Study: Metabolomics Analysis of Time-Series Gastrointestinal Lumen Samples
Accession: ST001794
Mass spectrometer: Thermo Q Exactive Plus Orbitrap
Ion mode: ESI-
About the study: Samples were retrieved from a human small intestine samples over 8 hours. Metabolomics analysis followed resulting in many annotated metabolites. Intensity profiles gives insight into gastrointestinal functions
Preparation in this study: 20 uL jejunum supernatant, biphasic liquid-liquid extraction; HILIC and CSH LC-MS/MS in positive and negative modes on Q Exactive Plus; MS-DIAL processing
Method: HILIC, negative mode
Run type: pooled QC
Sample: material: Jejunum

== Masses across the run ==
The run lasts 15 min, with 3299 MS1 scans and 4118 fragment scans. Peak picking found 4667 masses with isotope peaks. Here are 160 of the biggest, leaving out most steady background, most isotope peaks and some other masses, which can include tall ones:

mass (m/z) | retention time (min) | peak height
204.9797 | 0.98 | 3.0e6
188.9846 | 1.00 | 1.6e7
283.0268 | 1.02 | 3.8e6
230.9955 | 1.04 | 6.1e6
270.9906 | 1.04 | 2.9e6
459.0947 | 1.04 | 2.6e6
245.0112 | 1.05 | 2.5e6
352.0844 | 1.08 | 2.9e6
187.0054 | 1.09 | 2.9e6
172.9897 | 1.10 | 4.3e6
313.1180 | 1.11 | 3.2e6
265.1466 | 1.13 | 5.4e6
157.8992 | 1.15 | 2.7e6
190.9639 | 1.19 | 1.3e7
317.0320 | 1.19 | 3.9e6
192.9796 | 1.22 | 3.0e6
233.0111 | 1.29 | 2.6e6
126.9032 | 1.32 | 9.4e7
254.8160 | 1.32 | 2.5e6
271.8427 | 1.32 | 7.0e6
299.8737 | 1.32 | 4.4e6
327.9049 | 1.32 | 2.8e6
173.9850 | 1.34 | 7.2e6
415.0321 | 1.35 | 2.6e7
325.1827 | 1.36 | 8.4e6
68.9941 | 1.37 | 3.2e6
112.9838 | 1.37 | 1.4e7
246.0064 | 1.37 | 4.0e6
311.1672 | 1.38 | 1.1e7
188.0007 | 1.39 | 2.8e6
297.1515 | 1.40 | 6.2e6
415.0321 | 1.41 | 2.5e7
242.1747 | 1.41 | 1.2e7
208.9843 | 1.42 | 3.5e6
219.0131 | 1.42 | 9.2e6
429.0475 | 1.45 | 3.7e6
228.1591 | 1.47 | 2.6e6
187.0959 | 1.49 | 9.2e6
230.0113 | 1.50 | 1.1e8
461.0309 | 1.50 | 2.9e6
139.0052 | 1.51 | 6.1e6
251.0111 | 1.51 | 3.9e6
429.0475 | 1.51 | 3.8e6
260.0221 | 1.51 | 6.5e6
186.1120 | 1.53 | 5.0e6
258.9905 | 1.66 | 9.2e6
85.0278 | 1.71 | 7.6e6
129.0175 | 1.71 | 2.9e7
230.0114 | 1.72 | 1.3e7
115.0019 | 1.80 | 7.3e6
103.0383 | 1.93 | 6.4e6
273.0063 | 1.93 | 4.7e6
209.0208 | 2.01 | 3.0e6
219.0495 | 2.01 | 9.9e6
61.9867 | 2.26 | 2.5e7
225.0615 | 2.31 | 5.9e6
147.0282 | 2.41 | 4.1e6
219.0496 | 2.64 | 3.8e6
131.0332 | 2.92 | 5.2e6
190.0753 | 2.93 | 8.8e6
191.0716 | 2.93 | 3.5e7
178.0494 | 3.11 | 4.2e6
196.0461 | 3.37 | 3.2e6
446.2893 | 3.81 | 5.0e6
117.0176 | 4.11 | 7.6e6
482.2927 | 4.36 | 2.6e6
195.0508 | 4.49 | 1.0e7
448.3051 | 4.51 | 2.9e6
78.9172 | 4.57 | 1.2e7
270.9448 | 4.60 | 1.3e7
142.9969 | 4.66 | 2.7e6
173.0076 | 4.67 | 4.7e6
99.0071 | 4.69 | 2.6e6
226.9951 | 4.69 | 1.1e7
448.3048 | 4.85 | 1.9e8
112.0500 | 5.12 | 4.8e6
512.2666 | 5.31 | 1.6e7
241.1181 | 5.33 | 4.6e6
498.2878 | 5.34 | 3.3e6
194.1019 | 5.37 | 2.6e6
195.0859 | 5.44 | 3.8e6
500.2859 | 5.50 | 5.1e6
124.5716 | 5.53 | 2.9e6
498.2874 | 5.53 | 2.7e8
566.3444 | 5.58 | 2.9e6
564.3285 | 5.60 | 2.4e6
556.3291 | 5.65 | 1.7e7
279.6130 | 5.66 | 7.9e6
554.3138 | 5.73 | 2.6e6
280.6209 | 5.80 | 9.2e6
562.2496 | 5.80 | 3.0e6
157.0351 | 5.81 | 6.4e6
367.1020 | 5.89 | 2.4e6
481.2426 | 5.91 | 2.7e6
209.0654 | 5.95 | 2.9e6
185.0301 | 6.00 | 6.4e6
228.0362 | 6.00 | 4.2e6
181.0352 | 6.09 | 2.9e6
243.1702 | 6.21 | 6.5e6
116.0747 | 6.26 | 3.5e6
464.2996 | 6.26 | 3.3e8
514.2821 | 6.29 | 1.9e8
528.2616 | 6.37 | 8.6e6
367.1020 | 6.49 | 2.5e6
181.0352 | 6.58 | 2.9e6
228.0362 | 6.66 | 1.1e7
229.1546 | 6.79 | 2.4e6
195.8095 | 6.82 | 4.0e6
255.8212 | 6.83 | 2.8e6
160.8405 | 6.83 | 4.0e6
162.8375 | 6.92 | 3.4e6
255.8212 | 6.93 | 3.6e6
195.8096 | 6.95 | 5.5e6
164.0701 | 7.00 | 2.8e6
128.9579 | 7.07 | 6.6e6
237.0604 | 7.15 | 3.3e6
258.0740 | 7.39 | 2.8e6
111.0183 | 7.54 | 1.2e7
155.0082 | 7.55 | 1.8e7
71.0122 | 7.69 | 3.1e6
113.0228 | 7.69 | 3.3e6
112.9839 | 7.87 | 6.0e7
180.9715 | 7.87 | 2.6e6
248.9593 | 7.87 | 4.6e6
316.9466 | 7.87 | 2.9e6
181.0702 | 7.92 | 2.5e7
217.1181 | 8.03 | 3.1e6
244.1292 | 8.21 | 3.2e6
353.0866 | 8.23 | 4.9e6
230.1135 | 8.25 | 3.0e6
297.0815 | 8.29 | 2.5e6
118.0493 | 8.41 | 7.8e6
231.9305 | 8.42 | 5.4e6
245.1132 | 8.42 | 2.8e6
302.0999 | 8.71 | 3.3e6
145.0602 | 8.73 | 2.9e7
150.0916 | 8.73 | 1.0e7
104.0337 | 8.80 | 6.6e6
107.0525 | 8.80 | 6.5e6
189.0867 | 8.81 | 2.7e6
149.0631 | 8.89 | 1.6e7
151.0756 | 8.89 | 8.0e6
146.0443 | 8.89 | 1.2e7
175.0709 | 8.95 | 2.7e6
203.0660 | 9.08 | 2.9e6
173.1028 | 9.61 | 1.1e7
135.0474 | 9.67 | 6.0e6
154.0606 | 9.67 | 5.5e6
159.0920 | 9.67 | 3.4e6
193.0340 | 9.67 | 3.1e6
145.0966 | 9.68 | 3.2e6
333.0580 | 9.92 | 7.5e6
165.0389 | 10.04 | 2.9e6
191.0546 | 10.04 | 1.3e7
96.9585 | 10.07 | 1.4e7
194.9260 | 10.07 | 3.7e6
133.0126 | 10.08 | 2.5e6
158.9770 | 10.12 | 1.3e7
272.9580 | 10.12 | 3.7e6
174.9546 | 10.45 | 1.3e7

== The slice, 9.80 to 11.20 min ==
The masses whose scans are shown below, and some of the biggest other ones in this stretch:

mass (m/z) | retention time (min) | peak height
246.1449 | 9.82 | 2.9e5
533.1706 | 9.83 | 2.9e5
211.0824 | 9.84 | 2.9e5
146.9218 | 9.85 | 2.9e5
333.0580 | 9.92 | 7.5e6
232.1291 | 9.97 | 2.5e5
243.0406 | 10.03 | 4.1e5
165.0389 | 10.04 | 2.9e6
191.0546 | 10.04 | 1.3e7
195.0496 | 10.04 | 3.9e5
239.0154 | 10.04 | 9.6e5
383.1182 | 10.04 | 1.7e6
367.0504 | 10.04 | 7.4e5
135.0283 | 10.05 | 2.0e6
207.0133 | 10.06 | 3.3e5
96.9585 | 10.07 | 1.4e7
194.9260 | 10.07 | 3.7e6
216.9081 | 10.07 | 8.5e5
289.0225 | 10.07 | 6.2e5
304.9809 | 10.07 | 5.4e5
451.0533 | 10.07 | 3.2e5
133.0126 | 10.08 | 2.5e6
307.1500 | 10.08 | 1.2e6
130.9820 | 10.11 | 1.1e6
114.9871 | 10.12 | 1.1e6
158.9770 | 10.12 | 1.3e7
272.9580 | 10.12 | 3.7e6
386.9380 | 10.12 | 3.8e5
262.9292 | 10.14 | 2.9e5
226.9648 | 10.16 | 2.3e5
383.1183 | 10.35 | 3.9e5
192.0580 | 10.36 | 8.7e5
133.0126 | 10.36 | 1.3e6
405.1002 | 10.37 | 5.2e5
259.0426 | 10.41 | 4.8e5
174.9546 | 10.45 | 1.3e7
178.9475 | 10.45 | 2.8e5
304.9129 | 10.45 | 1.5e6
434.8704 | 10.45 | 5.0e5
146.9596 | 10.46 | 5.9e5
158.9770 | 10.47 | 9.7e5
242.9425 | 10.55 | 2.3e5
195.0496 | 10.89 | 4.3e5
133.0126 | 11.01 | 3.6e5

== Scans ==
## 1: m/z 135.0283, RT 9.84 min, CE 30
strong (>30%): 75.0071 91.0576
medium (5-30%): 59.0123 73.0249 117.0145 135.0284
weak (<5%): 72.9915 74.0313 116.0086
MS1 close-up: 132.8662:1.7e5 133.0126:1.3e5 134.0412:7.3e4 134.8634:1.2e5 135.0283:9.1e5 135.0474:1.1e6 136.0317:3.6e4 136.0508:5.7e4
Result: Level 2: Threonic acid | C4H8O5 | [M-H]- | C(O)(C(=O)O)C(O)CO.
Annotated peaks: 135.0284: C4H7O5- (precursor); 75.0071: C2H3O3- (C2H4O2 lost); 72.9915: C2HO3- (C2H6O2 lost); 59.0123: C2H3O2- acetate or sugar cross-ring ion

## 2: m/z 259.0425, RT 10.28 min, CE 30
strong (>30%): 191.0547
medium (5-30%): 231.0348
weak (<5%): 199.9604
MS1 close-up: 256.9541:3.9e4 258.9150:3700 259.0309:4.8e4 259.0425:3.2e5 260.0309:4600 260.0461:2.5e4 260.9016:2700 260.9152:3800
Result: Likely Quinic acid, O=C(O)C1(O)CC(O)C(O)C(O)C1 (C7H12O6, [M-H+HCOONa]-). Class: Organooxygen compounds. This ion alone may not settle the call.
Annotated peaks: 191.0547: C7H11O6- quinate

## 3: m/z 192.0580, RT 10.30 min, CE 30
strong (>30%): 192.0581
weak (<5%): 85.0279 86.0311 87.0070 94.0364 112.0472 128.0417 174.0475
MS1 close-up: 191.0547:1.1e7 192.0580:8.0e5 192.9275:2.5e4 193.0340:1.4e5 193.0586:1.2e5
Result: Ion formula C7H11O6-; adduct and structure open. What was isolated is the M+1 isotope of that ion.

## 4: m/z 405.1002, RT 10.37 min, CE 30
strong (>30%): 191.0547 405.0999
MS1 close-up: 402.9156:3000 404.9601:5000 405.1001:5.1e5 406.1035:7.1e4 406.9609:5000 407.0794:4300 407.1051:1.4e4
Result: Elutes with scan 2, and together they fit one molecule, C7H12O6, as [M-H+HCOONa]- there and [2M+Na-2H]- here. So this ion is probably C14H22NaO12-.
Annotated peaks: 405.0999: C14H22NaO12- (precursor); 191.0547: C7H11O6-

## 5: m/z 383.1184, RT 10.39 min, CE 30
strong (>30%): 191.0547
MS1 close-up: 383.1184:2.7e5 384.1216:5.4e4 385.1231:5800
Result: Comes out with scan 2, and the two masses fit one molecule, C7H12O6, as [M-H+HCOONa]- there and [2M-H]- here. So this ion is probably C14H23O12-.
Annotated peaks: 191.0547: C7H11O6-

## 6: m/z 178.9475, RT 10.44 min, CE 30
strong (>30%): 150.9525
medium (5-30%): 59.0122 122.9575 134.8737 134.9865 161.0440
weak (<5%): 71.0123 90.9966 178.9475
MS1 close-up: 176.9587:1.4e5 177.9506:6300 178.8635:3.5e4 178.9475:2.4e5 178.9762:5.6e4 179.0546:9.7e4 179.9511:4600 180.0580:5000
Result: Reads as inorganic or metal-containing ion. This scan alone may not settle the call.

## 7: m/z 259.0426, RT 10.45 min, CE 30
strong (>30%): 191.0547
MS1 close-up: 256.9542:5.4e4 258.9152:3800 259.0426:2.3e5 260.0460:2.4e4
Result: Likely Quinic acid, O=C(O)C1(O)CC(O)C(O)C(O)C1 (C7H12O6, [M-H+HCOONa]-). Class: Organooxygen compounds. This ion alone may not settle the call.
Annotated peaks: 191.0547: C7H11O6- quinate

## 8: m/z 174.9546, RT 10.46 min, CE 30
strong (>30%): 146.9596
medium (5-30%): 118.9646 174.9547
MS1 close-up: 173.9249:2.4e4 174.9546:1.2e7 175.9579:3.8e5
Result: Likely calcium adduct ion: CaC3H3O6-. This scan alone may not settle the call.

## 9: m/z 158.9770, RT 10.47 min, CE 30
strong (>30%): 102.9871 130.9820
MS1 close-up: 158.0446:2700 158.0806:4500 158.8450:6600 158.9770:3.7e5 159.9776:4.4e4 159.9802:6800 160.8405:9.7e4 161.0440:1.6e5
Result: Likely magnesium adduct ion: MgC3H3O6-.

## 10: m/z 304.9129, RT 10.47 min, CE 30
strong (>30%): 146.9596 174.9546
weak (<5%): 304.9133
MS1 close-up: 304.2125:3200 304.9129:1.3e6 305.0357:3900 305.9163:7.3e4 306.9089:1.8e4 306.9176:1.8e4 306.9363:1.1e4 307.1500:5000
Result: Reads as inorganic or metal-containing ion. This scan alone may not settle the call.

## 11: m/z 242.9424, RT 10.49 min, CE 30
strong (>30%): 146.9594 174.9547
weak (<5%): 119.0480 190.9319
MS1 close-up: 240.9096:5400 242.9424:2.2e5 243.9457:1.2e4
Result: Reads as inorganic or metal-containing ion.

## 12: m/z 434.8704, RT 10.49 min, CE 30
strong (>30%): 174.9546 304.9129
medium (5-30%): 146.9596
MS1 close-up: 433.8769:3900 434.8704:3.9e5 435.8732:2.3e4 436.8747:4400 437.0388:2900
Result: Reads as inorganic or metal-containing ion.

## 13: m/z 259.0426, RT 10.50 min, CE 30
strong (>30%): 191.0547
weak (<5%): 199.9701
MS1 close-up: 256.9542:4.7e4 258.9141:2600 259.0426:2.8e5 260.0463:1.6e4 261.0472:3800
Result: Likely Quinic acid, O=C(O)C1(O)CC(O)C(O)C(O)C1 (C7H12O6, [M-H+HCOONa]-). Class: Organooxygen compounds. This ion alone may not settle the call.
Annotated peaks: 191.0547: C7H11O6- quinate

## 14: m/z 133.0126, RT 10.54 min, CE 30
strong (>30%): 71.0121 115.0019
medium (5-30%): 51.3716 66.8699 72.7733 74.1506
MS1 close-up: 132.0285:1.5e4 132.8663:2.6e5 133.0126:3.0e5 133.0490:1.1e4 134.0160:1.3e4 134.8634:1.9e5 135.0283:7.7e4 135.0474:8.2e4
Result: Ion formula C4H5O5-; adduct and structure open.
Annotated peaks: 115.0019: C4H3O4- (H2O lost); 71.0121: C3H3O2- (CH2O3 lost)

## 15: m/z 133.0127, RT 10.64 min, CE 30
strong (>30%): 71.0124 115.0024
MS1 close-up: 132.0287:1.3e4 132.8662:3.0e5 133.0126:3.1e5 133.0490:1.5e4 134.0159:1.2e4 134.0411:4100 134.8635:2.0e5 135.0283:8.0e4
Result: Ion formula C4H5O5-; adduct and structure open. The spectrum may be mixed.
Annotated peaks: 115.0024: C4H3O4- (H2O lost); 71.0124: C3H3O2- (CH2O3 lost)

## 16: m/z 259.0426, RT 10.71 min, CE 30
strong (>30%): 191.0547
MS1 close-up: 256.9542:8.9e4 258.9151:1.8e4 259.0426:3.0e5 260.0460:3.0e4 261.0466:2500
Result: Likely Quinic acid, O=C(O)C1(O)CC(O)C(O)C(O)C1 (C7H12O6, [M-H+HCOONa]-). Class: Organooxygen compounds. This ion alone may not settle the call.
Annotated peaks: 191.0547: C7H11O6- quinate

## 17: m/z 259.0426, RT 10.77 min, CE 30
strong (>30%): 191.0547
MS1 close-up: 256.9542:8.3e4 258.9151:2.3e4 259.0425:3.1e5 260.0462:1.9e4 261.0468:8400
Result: Likely Quinic acid, O=C(O)C1(O)CC(O)C(O)C(O)C1 (C7H12O6, [M-H+HCOONa]-). Class: Organooxygen compounds. This ion alone may not settle the call.
Annotated peaks: 191.0547: C7H11O6- quinate

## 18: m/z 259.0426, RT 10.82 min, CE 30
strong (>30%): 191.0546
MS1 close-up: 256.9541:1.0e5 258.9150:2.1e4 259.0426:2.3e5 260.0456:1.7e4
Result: Likely Quinic acid, O=C(O)C1(O)CC(O)C(O)C(O)C1 (C7H12O6, [M-H+HCOONa]-). This ion alone may not settle the call.
Annotated peaks: 191.0546: C7H11O6- quinate

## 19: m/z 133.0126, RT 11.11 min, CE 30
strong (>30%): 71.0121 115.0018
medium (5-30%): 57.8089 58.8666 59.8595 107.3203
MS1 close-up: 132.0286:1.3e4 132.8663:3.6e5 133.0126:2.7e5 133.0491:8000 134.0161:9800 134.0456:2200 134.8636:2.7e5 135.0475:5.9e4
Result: Ion formula C4H5O5-; adduct and structure open. The spectrum may be mixed.
Annotated peaks: 115.0018: C4H3O4- (H2O lost); 71.0121: C3H3O2- (CH2O3 lost)

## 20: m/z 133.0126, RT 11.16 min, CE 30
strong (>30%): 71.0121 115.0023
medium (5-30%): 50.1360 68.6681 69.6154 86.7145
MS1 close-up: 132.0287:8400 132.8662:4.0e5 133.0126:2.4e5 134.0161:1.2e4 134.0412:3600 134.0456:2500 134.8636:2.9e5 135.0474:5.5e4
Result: Ion formula C4H5O5-; adduct and structure open. The spectrum may be mixed.
Annotated peaks: 115.0023: C4H3O4- (H2O lost); 71.0121: C3H3O2- (CH2O3 lost)

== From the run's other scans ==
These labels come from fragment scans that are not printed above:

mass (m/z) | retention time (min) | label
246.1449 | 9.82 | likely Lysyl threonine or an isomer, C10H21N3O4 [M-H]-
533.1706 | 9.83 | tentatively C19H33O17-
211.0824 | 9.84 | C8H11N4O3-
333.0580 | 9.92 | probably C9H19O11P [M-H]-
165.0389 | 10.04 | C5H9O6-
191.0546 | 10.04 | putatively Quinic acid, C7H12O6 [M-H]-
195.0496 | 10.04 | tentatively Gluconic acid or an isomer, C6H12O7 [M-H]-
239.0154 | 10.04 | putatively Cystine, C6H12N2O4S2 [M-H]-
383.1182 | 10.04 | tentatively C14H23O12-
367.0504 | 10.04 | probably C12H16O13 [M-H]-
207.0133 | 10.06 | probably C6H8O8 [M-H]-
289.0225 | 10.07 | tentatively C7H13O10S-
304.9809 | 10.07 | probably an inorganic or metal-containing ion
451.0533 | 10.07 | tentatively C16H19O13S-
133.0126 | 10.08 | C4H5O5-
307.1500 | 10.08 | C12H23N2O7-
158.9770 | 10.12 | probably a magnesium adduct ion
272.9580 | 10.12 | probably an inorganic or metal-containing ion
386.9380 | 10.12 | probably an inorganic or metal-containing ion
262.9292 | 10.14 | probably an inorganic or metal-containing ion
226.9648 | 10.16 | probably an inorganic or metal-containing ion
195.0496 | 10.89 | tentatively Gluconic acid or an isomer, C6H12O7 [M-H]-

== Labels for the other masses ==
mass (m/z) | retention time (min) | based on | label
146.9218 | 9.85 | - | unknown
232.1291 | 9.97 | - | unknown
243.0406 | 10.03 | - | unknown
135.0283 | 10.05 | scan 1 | putatively Threonic acid, C4H8O5 [M-H]-
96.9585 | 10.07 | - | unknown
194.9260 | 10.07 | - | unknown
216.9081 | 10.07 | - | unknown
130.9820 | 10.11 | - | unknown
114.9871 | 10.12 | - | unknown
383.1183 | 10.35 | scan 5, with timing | probably [2M-H]- of the molecule that gives 259.0426 (likely Quinic acid)
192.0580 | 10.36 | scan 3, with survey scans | probably an isotope peak of 191.0547
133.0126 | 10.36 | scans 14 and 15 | C4H5O5-
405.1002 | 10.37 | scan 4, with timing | probably [2M+Na-2H]- of the molecule that gives 259.0426 (likely Quinic acid)
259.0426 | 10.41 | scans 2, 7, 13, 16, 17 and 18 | likely Quinic acid, C7H12O6 [M-H+HCOONa]-
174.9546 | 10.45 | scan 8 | probably a calcium adduct ion
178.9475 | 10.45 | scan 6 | probably an inorganic or metal-containing ion
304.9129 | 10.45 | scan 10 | probably an inorganic or metal-containing ion
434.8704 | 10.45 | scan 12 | probably an inorganic or metal-containing ion
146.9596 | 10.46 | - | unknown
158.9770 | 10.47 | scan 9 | probably a magnesium adduct ion
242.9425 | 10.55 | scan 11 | probably an inorganic or metal-containing ion
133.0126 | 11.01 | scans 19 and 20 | C4H5O5- (the spectrum may be mixed)

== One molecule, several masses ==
- At 10.41 min, 3 masses probably come from one molecule, likely Quinic acid (C7H12O6): 259.0426 [M-H+HCOONa]-, 383.1183 [2M-H]- and 405.1002 [2M+Na-2H]-.